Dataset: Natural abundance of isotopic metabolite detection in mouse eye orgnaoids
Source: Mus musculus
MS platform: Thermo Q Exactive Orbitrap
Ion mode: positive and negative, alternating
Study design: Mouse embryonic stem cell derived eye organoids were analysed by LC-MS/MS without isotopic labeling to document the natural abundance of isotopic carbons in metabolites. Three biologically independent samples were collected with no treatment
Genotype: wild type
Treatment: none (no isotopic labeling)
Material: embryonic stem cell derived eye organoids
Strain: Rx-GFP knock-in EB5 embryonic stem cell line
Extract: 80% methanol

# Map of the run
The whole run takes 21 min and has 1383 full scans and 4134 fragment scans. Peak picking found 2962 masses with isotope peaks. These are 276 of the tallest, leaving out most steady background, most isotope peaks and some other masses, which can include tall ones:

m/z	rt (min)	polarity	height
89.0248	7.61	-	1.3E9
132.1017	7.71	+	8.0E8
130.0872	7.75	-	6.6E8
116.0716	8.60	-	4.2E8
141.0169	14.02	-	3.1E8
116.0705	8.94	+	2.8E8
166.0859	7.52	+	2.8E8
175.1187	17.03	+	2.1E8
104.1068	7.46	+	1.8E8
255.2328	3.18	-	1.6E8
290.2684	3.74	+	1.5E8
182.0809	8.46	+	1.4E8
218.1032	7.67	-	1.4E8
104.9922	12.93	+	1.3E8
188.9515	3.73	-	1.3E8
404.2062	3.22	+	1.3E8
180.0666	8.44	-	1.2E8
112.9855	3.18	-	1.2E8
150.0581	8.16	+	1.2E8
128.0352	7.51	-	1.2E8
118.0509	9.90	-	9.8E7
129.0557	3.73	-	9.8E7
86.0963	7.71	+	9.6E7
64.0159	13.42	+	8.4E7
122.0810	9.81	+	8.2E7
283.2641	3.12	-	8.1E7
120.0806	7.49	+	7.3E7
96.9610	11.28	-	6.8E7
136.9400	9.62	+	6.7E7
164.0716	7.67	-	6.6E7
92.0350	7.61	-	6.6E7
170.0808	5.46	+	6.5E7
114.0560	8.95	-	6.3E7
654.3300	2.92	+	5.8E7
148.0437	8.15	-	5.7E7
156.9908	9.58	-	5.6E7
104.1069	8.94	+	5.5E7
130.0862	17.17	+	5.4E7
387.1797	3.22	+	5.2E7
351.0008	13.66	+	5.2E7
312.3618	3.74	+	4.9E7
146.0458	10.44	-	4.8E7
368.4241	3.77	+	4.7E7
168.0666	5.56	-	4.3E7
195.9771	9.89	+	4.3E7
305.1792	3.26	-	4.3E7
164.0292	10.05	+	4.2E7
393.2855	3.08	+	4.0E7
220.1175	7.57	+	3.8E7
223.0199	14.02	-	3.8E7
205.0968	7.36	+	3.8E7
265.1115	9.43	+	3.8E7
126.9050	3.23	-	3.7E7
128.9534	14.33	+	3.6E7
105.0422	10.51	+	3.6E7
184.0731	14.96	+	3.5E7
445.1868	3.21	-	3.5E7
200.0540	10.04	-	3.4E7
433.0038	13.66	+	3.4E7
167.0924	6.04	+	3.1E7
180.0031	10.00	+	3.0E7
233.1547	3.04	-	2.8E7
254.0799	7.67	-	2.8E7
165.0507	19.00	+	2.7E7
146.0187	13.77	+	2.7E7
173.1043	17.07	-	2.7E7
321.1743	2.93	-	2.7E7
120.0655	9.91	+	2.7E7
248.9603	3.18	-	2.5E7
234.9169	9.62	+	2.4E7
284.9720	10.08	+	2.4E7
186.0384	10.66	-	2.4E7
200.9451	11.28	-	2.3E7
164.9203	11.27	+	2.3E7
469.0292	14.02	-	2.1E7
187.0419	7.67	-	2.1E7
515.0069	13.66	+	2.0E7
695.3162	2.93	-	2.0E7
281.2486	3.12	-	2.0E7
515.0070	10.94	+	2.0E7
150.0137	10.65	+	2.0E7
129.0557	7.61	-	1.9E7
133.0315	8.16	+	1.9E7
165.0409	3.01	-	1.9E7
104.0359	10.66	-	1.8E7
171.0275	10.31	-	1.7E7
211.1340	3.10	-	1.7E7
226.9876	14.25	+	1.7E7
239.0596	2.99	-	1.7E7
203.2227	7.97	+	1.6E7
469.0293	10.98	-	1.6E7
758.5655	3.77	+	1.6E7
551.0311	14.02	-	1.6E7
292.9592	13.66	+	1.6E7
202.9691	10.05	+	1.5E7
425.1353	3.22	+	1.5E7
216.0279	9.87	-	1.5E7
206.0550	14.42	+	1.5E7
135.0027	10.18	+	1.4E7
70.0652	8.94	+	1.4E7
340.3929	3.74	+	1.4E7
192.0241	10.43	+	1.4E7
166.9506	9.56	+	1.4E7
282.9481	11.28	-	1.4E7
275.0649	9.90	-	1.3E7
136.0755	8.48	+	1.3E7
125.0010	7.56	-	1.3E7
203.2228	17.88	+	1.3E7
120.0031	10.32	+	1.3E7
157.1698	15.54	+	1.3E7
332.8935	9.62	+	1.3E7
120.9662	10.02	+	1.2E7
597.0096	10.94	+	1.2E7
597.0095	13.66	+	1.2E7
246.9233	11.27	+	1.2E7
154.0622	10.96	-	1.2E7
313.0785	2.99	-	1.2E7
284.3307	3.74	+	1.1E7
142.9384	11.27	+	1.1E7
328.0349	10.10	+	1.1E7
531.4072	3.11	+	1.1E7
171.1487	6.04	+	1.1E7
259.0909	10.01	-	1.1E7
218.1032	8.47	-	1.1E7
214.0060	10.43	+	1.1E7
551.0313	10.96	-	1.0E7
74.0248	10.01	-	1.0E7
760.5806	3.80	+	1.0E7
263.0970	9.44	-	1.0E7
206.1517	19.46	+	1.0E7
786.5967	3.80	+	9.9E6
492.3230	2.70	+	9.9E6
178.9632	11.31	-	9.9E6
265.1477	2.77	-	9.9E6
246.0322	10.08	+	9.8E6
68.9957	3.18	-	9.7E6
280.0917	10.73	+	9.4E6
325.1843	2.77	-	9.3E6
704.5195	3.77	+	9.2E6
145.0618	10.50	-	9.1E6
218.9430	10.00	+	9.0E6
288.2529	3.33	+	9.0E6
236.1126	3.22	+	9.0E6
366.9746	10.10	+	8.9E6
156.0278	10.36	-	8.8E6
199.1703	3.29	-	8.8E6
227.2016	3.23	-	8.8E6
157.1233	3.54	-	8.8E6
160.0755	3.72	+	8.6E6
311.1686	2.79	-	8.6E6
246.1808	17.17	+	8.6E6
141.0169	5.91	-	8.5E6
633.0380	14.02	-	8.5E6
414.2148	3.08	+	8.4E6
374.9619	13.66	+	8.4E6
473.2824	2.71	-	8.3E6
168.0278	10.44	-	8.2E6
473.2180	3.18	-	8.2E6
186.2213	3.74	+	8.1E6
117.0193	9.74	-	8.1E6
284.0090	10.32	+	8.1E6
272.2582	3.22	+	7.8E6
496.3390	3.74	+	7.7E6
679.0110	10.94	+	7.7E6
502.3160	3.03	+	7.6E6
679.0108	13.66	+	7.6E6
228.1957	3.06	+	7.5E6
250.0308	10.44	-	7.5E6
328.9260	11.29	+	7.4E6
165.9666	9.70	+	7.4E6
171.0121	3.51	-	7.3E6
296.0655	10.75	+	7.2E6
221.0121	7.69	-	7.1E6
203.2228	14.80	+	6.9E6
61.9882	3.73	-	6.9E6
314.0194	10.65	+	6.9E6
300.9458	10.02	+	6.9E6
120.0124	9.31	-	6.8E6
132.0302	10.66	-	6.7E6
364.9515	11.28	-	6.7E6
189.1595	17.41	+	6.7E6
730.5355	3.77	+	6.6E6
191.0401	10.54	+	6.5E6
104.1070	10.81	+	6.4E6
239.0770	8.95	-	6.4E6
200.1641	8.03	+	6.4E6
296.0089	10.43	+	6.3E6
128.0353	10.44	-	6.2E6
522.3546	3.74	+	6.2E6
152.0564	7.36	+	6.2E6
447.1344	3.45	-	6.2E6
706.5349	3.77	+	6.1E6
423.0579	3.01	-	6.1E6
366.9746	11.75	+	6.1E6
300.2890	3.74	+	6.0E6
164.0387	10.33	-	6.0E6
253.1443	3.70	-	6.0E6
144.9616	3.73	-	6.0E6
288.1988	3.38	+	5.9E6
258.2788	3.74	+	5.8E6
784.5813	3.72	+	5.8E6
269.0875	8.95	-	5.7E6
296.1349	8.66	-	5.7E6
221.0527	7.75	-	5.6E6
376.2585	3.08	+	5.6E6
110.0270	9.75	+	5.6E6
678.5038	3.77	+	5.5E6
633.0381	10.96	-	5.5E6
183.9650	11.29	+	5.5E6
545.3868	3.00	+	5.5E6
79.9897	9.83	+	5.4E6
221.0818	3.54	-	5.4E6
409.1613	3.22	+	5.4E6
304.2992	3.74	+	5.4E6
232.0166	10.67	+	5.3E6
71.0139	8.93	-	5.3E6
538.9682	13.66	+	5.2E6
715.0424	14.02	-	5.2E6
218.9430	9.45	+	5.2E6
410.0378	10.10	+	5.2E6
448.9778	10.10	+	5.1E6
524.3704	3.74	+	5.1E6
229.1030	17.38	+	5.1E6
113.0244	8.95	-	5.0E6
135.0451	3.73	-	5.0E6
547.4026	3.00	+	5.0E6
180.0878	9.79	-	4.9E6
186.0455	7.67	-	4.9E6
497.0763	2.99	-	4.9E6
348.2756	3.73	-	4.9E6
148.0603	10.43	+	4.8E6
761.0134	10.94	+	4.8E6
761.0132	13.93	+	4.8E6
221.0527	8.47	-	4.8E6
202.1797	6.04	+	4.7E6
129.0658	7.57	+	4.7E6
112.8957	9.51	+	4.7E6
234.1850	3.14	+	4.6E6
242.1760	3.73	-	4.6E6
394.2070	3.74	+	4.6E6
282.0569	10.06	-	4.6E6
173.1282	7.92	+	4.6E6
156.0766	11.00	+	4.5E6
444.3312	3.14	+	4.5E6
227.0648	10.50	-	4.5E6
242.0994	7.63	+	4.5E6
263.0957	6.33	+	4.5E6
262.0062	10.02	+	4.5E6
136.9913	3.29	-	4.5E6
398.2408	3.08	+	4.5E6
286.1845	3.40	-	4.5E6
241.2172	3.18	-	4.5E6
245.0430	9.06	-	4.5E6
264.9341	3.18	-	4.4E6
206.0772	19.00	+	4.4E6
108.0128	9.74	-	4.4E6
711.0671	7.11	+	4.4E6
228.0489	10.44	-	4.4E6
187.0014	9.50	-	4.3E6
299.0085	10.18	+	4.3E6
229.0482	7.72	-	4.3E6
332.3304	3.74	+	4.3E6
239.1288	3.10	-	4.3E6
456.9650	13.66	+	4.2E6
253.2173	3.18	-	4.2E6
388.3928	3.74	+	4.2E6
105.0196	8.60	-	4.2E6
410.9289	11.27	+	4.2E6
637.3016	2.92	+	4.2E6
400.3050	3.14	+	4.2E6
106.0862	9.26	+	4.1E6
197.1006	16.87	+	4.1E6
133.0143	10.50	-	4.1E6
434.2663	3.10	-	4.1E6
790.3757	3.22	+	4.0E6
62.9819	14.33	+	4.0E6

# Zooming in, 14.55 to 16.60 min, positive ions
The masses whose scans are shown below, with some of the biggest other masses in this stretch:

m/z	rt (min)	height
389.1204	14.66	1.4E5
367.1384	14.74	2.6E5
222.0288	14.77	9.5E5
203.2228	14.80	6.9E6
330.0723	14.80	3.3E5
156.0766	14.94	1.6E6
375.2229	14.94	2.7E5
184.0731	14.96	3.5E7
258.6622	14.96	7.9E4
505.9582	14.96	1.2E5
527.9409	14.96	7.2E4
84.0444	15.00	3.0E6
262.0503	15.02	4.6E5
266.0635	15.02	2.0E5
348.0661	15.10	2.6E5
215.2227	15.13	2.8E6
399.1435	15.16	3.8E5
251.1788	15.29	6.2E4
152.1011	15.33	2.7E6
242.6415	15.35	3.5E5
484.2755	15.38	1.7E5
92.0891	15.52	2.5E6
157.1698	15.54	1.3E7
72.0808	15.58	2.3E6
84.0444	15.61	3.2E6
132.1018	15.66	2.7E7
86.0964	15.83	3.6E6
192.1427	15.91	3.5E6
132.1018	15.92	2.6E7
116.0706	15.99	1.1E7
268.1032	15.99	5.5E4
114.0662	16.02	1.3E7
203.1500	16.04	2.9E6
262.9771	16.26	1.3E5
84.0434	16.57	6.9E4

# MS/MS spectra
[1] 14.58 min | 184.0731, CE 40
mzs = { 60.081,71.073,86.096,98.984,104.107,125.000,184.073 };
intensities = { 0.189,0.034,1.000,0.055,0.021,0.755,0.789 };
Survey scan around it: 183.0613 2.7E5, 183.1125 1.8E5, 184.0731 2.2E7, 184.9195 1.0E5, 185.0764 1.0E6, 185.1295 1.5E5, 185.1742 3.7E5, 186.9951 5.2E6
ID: Composition C5H15NO4P+; not identified further. Estimated probability 1.00.
Peak formulas, by exact mass:
- 60.081 = C3H10N+ loss of C2H5O4P
- 86.096 = C5H12N+ loss of H3PO4
- 98.984 = H4O4P+ loss of C5H11N
- 125.000 = C2H6O4P+ loss of C3H9N
- 184.073 = C5H15NO4P+ precursor

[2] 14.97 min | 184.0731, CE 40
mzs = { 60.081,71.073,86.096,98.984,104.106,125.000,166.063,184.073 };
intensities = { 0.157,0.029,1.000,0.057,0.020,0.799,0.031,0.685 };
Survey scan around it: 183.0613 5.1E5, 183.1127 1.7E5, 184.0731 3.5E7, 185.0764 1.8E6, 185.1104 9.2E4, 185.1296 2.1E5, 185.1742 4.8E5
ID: Composition C5H15NO4P+; not identified further. Estimated probability 1.00.
Peak formulas, by exact mass:
- 60.081 = C3H10N+ loss of C2H5O4P
- 86.096 = C5H12N+ loss of H3PO4
- 98.984 = H4O4P+ loss of C5H11N
- 125.000 = C2H6O4P+ loss of C3H9N
- 184.073 = C5H15NO4P+ precursor

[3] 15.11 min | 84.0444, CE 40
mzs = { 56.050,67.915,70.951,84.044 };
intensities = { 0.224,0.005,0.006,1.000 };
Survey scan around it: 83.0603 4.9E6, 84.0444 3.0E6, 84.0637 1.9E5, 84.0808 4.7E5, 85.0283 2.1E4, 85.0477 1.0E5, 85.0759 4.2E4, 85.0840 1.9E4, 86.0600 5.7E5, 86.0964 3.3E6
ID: C4H6NO+; most likely C4H5NO as [M+H]+. No structure assigned. Estimated probability 0.73.
Peak formulas, by exact mass:
- 56.050 = C3H6N+ loss of CO
- 84.044 = C4H6NO+ precursor
Chance of each structure for C4H5NO [M+H]+:
- 3-methylideneazetidin-2-one, C=C1CNC1=O 0.07
- 3-ethenylaziridin-2-one, C=CC1NC1=O 0.04
- allyl isocyanate, C=CCN=C=O 0.04
- other 0.85

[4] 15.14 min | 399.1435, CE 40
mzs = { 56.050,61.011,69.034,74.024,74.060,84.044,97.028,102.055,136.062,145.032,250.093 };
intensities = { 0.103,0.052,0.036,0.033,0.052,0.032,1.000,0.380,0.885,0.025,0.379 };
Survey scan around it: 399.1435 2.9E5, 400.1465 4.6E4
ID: Neutral formula C15H22N6O5S ([M+H]+); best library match S-adenosyl-L-methionine, SMILES C[S+](CCC(N)C(=O)[O-])CC1OC(n2cnc3c(N)ncnc32)C(O)C1O. (Nucleosides, nucleotides, and analogues > 5-deoxyribonucleosides).
Peak formulas, by exact mass:
- 56.050 = C3H6N+
- 61.011 = C2H5S+
- 74.060 = C3H8NO+
- 97.028 = C5H5O2+
- 102.055 = C4H8NO2+
- 136.062 = C5H6N5+ protonated adenine
- 250.093 = C10H12N5O3+ (piece *CC1OC(n2cnc3c(N)ncnc32)C(O)C1O)

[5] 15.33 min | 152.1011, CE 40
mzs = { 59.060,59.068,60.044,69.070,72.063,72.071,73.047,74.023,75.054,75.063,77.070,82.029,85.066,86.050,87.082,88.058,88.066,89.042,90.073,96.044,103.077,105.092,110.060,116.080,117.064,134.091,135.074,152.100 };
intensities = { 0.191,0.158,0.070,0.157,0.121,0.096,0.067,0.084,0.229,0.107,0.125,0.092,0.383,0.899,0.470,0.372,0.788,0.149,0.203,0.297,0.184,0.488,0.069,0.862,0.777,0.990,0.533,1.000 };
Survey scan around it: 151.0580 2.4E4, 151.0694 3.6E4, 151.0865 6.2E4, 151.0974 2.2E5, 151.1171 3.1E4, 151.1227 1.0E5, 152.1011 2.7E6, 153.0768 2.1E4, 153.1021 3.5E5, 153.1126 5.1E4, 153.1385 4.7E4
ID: Mass differences fit NH3 to 135.074, H2O to 134.091, H2O + NH3 to 117.064, 2 H2O to 116.080. Small ions: 60.044 C2H6NO+, 59.060 C2H7N2+.

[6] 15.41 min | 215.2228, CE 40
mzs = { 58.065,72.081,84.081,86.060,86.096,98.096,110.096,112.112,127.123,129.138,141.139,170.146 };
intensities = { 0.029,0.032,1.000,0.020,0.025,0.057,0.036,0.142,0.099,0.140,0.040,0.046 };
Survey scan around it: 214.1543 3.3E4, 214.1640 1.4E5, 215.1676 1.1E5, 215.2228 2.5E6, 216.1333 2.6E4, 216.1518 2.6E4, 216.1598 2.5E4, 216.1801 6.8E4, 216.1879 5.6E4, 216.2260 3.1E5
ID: C11H27N4+; most likely C11H26N4 as [M+H]+. No structure assigned. Estimated probability 0.98. Class: Organonitrogen compounds.
Peak formulas, by exact mass:
- 84.081 = C5H10N+ loss of C6H17N3
- 98.096 = C6H12N+ loss of C5H15N3
- 112.112 = C7H14N+ loss of C4H13N3
- 127.123 = C7H15N2+ loss of C4H12N2
- 129.138 = C7H17N2+ loss of C4H10N2
- 141.139 = C8H17N2+ loss of C3H10N2
Chance of each structure for C11H26N4 [M+H]+:
- C=NCCCNCCCCNCCCN 0.23
- 1,4,8,12-tetrazacyclopentadecane, C1CNCCCNCCNCCCNC1 0.06
- 1,4,7,11-tetrazacyclopentadecane, C1CCNCCNCCNCCCNC1 0.04
- other 0.67

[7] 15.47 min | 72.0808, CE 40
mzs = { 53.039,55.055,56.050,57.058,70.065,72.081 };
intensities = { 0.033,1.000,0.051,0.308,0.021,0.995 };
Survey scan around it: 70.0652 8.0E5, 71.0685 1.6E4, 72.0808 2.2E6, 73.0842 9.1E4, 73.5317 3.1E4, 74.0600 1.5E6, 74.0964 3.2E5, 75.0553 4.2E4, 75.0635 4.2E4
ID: Composition C4H10N+; not identified further. Possibly formed in the source. Estimated probability 1.00.
Peak formulas, by exact mass:
- 55.055 = C4H7+ loss of NH3
- 56.050 = C3H6N+ loss of CH4
- 72.081 = C4H10N+ precursor

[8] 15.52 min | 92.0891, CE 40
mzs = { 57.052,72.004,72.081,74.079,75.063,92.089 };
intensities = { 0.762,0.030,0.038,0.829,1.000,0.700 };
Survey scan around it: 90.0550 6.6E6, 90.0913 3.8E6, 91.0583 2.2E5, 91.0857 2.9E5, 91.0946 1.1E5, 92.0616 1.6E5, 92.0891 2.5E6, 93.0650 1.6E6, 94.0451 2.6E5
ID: Mass differences fit NH3 to 75.063, H2O to 74.079, H2O + NH3 to 57.052.

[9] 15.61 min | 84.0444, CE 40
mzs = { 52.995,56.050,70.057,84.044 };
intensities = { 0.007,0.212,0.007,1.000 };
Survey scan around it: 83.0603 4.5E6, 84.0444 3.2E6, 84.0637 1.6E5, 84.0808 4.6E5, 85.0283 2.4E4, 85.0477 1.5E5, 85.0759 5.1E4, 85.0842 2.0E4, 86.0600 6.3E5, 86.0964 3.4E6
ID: Composition C4H6NO+; not identified further. Estimated probability 0.95.
Peak formulas, by exact mass:
- 56.050 = C3H6N+ loss of CO
- 84.044 = C4H6NO+ precursor
Chance of each structure for C4H5NO [M+H]+:
- 3-methylideneazetidin-2-one, C=C1CNC1=O 0.07
- 3-ethenylaziridin-2-one, C=CC1NC1=O 0.04
- allyl isocyanate, C=CCN=C=O 0.04
- other 0.85

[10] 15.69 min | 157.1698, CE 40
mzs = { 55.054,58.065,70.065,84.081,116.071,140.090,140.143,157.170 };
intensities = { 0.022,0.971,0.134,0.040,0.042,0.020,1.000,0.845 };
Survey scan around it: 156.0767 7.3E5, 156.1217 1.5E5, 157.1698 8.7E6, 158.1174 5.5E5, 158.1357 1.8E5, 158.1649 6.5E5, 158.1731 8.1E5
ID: Putatively 4-Amino-2,2,6,6-tetramethylpyridine (C9H20N2, [M+H]+): C1C(N)CC(C)(C)NC1(C)C.
Peak formulas, by exact mass:
- 55.054 = C4H7+ loss of C5H14N2
- 58.065 = C3H8N+ loss of C6H13N
- 84.081 = C5H10N+ tetrahydropyridinium (piperidine type)
- 140.143 = C9H18N+ loss of NH3
- 157.170 = C9H21N2+ precursor

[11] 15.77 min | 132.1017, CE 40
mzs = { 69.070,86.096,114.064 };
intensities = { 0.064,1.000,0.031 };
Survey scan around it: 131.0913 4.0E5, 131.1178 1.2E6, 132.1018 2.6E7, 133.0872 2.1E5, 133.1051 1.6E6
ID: C6H14NO2+; most likely C6H13NO2 as [M+H]+. No structure assigned. Estimated probability 0.99. Class: Carboxylic acids and derivatives.
Peak formulas, by exact mass:
- 69.070 = C5H9+ loss of CH5NO2
- 86.096 = C5H12N+ loss of CH2O2
Chance of each structure for C6H13NO2 [M+H]+:
- Isoleucine, CCC(C)C(N)C(=O)O 0.23
- Leucine, CC(C)CC(N)C(=O)O 0.12
- Norleucine, CCCCC(N)C(=O)O 0.04
- other 0.61

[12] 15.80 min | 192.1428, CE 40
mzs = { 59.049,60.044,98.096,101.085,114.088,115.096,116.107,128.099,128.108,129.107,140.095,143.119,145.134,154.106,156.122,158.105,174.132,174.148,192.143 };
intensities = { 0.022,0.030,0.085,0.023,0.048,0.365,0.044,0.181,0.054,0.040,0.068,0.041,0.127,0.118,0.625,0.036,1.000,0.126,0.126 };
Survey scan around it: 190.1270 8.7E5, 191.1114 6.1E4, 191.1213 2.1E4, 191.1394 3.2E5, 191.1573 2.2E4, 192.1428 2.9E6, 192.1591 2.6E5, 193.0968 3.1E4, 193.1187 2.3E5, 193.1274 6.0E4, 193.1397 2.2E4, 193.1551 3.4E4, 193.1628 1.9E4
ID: Mass differences fit H2O to 174.132, 2 H2O to 156.122.

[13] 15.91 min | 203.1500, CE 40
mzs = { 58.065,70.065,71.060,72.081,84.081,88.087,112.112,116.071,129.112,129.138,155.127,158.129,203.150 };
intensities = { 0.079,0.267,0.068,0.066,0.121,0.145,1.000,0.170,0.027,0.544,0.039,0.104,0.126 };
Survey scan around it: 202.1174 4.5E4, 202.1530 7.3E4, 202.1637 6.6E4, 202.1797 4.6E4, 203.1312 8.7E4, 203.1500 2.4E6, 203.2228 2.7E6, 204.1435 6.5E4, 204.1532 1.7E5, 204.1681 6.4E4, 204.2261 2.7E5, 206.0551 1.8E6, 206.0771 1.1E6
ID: Tentatively Symmetric dimethylarginine, CN=C(NC)NCCCC(N)C(=O)O (C8H18N4O2, [M+H]+). Estimated probability 0.51. Class: Carboxylic acids and derivatives. The spectrum may be mixed.
Peak formulas, by exact mass:
- 58.065 = C3H8N+ loss of C5H11N3O2
- 70.065 = C4H8N+ loss of C4H11N3O2
- 71.060 = C3H7N2+ loss of C5H12N2O2
- 72.081 = C4H10N+ loss of C4H9N3O2
- 84.081 = C5H10N+ loss of C3H9N3O2
- 88.087 = C3H10N3+ loss of C5H9NO2
- 112.112 = C7H14N+ loss of CH5N3O2
- 116.071 = C5H10NO2+ loss of C3H9N3
- 129.138 = C7H17N2+ loss of CH2N2O2
- 158.129 = C7H16N3O+ loss of CH3NO
- 203.150 = C8H19N4O2+ precursor
Chance of each structure for C8H18N4O2 [M+H]+:
- Symmetric dimethylarginine, CN=C(NC)NCCCC(N)C(=O)O 0.51
- C[N+](C)=C(N)NCCCC(N)C(=O)[O-] 0.04
- other 0.45

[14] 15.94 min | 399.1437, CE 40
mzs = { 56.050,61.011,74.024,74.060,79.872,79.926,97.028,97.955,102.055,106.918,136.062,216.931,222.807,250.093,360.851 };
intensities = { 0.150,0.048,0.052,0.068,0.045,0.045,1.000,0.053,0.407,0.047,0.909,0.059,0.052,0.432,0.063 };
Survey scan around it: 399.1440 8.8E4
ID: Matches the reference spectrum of S-adenosyl-L-methionine. Formula C15H22N6O5S, ion [M+H]+, structure C[S+](CCC(N)C(=O)[O-])CC1OC(n2cnc3c(N)ncnc32)C(O)C1O. Compound class: Nucleosides, nucleotides, and analogues / 5-deoxyribonucleosides.
Peak formulas, by exact mass:
- 56.050 = C3H6N+
- 61.011 = C2H5S+
- 74.060 = C3H8NO+
- 97.028 = C5H5O2+
- 102.055 = C4H8NO2+
- 136.062 = C5H6N5+ protonated adenine
- 250.093 = C10H12N5O3+ (piece *CC1OC(n2cnc3c(N)ncnc32)C(O)C1O)

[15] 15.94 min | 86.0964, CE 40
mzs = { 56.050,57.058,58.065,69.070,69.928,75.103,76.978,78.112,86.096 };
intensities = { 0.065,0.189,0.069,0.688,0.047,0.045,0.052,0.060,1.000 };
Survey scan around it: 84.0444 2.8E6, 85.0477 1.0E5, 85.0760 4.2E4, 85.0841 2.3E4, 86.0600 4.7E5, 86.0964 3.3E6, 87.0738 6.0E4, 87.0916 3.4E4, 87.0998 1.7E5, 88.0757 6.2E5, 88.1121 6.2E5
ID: Composition C5H12N+; not identified further. Estimated probability 1.00.
Peak formulas, by exact mass:
- 56.050 = C3H6N+ loss of C2H6
- 58.065 = C3H8N+ loss of C2H4
- 69.070 = C5H9+ loss of NH3
- 86.096 = C5H12N+ precursor

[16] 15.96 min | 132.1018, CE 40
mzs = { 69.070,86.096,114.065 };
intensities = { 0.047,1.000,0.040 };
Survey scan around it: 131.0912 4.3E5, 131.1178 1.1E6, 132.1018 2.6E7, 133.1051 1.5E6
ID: C6H14NO2+; most likely C6H13NO2 as [M+H]+. No structure assigned. Estimated probability 0.99. Class: Carboxylic acids and derivatives.
Peak formulas, by exact mass:
- 69.070 = C5H9+ loss of CH5NO2
- 86.096 = C5H12N+ loss of CH2O2
Chance of each structure for C6H13NO2 [M+H]+:
- Isoleucine, CCC(C)C(N)C(=O)O 0.23
- Leucine, CC(C)CC(N)C(=O)O 0.12
- Norleucine, CCCCC(N)C(=O)O 0.04
- other 0.61

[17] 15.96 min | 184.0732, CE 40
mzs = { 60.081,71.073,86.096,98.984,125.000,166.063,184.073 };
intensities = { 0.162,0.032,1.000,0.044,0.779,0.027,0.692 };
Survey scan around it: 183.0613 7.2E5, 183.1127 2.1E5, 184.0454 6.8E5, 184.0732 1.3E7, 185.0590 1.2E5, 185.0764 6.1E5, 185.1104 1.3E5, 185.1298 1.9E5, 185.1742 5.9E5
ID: Composition C5H15NO4P+; not identified further. Estimated probability 1.00.
Peak formulas, by exact mass:
- 60.081 = C3H10N+ loss of C2H5O4P
- 86.096 = C5H12N+ loss of H3PO4
- 98.984 = H4O4P+ loss of C5H11N
- 125.000 = C2H6O4P+ loss of C3H9N
- 184.073 = C5H15NO4P+ precursor

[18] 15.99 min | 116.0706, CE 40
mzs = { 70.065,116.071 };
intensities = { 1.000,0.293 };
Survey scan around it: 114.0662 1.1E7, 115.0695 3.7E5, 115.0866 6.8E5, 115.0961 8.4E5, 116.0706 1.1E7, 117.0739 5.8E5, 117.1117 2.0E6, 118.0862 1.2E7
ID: Composition C5H10NO2+; not identified further. This scan alone may not settle the call. Estimated probability 0.98.
Peak formulas, by exact mass:
- 70.065 = C4H8N+ loss of CH2O2
- 116.071 = C5H10NO2+ precursor

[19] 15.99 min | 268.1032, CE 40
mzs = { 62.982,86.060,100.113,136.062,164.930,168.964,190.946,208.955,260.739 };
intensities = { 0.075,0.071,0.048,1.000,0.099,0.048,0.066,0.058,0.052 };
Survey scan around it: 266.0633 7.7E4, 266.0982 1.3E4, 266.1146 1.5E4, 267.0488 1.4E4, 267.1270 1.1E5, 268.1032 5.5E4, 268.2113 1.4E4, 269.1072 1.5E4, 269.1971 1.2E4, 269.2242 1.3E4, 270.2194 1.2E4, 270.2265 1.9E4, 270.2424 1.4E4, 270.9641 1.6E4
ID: Ion formula probably C10H14N5O4+. Estimated probability 0.68.
Peak formulas, by exact mass:
- 86.060 = C4H8NO+ loss of C6H6N4O3
- 136.062 = C5H6N5+ loss of C5H8O4
Chance of each structure for C10H13N5O4 [M+H]+:
- Adenosine, Nc1ncnc2c1ncn2C1OC(CO)C(O)C1O 0.18
- 2-(hydroxymethyl)-5-(2-imino-1H-purin-9-yl)oxolane-3,4-diol, N=c1nc2c(c[nH]1)ncn2C1OC(CO)C(O)C1O 0.03
- other 0.79

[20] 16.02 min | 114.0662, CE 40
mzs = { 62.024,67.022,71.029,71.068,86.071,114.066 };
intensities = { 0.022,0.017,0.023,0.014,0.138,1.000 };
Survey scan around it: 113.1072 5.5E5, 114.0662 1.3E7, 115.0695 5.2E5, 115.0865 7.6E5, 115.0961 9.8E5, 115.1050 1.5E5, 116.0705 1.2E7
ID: C4H8N3O+; most likely C4H7N3O as [M+H]+. No structure assigned. Estimated probability 0.98.
Peak formulas, by exact mass:
- 86.071 = C3H8N3+ loss of CO
- 114.066 = C4H8N3O+ precursor

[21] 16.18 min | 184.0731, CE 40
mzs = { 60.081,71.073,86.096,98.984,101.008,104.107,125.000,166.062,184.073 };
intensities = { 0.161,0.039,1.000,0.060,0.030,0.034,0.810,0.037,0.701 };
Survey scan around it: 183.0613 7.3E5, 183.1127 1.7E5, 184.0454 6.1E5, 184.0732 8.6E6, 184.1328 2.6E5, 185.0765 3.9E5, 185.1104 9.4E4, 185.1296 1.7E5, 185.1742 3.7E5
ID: Composition C5H15NO4P+; not identified further. Estimated probability 1.00.
Peak formulas, by exact mass:
- 60.081 = C3H10N+ loss of C2H5O4P
- 86.096 = C5H12N+ loss of H3PO4
- 98.984 = H4O4P+ loss of C5H11N
- 125.000 = C2H6O4P+ loss of C3H9N
- 184.073 = C5H15NO4P+ precursor

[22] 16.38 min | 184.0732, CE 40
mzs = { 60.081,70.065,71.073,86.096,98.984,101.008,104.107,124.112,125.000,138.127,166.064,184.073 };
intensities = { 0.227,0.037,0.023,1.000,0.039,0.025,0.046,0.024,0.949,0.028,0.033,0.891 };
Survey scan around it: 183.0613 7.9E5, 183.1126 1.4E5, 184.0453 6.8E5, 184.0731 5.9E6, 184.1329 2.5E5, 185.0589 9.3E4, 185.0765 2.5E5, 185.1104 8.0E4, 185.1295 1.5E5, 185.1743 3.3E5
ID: Composition C5H15NO4P+; not identified further. Estimated probability 1.00.
Peak formulas, by exact mass:
- 60.081 = C3H10N+ loss of C2H5O4P
- 86.096 = C5H12N+ loss of H3PO4
- 104.107 = C5H14NO+ loss of HPO3
- 125.000 = C2H6O4P+ loss of C3H9N
- 184.073 = C5H15NO4P+ precursor

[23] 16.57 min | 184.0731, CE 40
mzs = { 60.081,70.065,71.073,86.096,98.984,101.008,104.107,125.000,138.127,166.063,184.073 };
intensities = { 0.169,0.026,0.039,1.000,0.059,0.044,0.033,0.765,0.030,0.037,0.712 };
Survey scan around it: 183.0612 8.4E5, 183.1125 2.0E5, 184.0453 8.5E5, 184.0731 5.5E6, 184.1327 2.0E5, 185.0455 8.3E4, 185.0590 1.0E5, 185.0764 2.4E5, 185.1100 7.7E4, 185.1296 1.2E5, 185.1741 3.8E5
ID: Composition C5H15NO4P+; not identified further. Estimated probability 1.00.
Peak formulas, by exact mass:
- 60.081 = C3H10N+ loss of C2H5O4P
- 86.096 = C5H12N+ loss of H3PO4
- 98.984 = H4O4P+ loss of C5H11N
- 125.000 = C2H6O4P+ loss of C3H9N
- 184.073 = C5H15NO4P+ precursor

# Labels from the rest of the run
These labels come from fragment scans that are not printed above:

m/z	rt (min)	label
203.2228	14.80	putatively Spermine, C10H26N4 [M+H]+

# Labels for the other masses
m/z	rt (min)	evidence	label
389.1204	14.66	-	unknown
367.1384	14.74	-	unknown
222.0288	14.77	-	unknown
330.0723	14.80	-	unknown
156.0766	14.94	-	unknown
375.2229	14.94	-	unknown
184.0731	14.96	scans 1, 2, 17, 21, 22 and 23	C5H15NO4P+
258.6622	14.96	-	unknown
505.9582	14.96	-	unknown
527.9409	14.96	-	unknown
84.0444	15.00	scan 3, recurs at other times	probably C4H5NO [M+H]+ (perhaps background, or a peak's tail)
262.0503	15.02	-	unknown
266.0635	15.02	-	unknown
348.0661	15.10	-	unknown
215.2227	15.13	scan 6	probably C11H26N4 [M+H]+
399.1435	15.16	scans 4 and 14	putatively S-adenosyl-L-methionine, C15H22N6O5S [M+H]+
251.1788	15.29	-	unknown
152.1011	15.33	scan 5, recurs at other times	unknown (perhaps background, or a peak's tail)
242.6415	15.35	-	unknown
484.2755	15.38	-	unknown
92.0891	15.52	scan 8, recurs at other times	unknown (perhaps background, or a peak's tail)
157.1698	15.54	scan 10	putatively 4-Amino-2,2,6,6-tetramethylpyridine, C9H20N2 [M+H]+, usually a lab contaminant
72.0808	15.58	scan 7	C4H10N+
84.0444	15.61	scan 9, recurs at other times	C4H6NO+ (perhaps background, or a peak's tail)
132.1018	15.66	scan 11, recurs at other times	probably C6H13NO2 [M+H]+ (perhaps background, or a peak's tail)
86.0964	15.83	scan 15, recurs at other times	C5H12N+ (perhaps background, or a peak's tail)
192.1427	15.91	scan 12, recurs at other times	unknown (perhaps background, or a peak's tail)
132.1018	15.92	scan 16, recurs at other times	probably C6H13NO2 [M+H]+ (perhaps background, or a peak's tail)
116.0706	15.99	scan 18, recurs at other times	probably C5H10NO2+ (perhaps background, or a peak's tail)
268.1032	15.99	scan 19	tentatively C10H14N5O4+
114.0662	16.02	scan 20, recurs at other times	probably C4H7N3O [M+H]+ (perhaps background, or a peak's tail)
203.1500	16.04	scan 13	tentatively Symmetric dimethylarginine, C8H18N4O2 [M+H]+ (the spectrum may be mixed)
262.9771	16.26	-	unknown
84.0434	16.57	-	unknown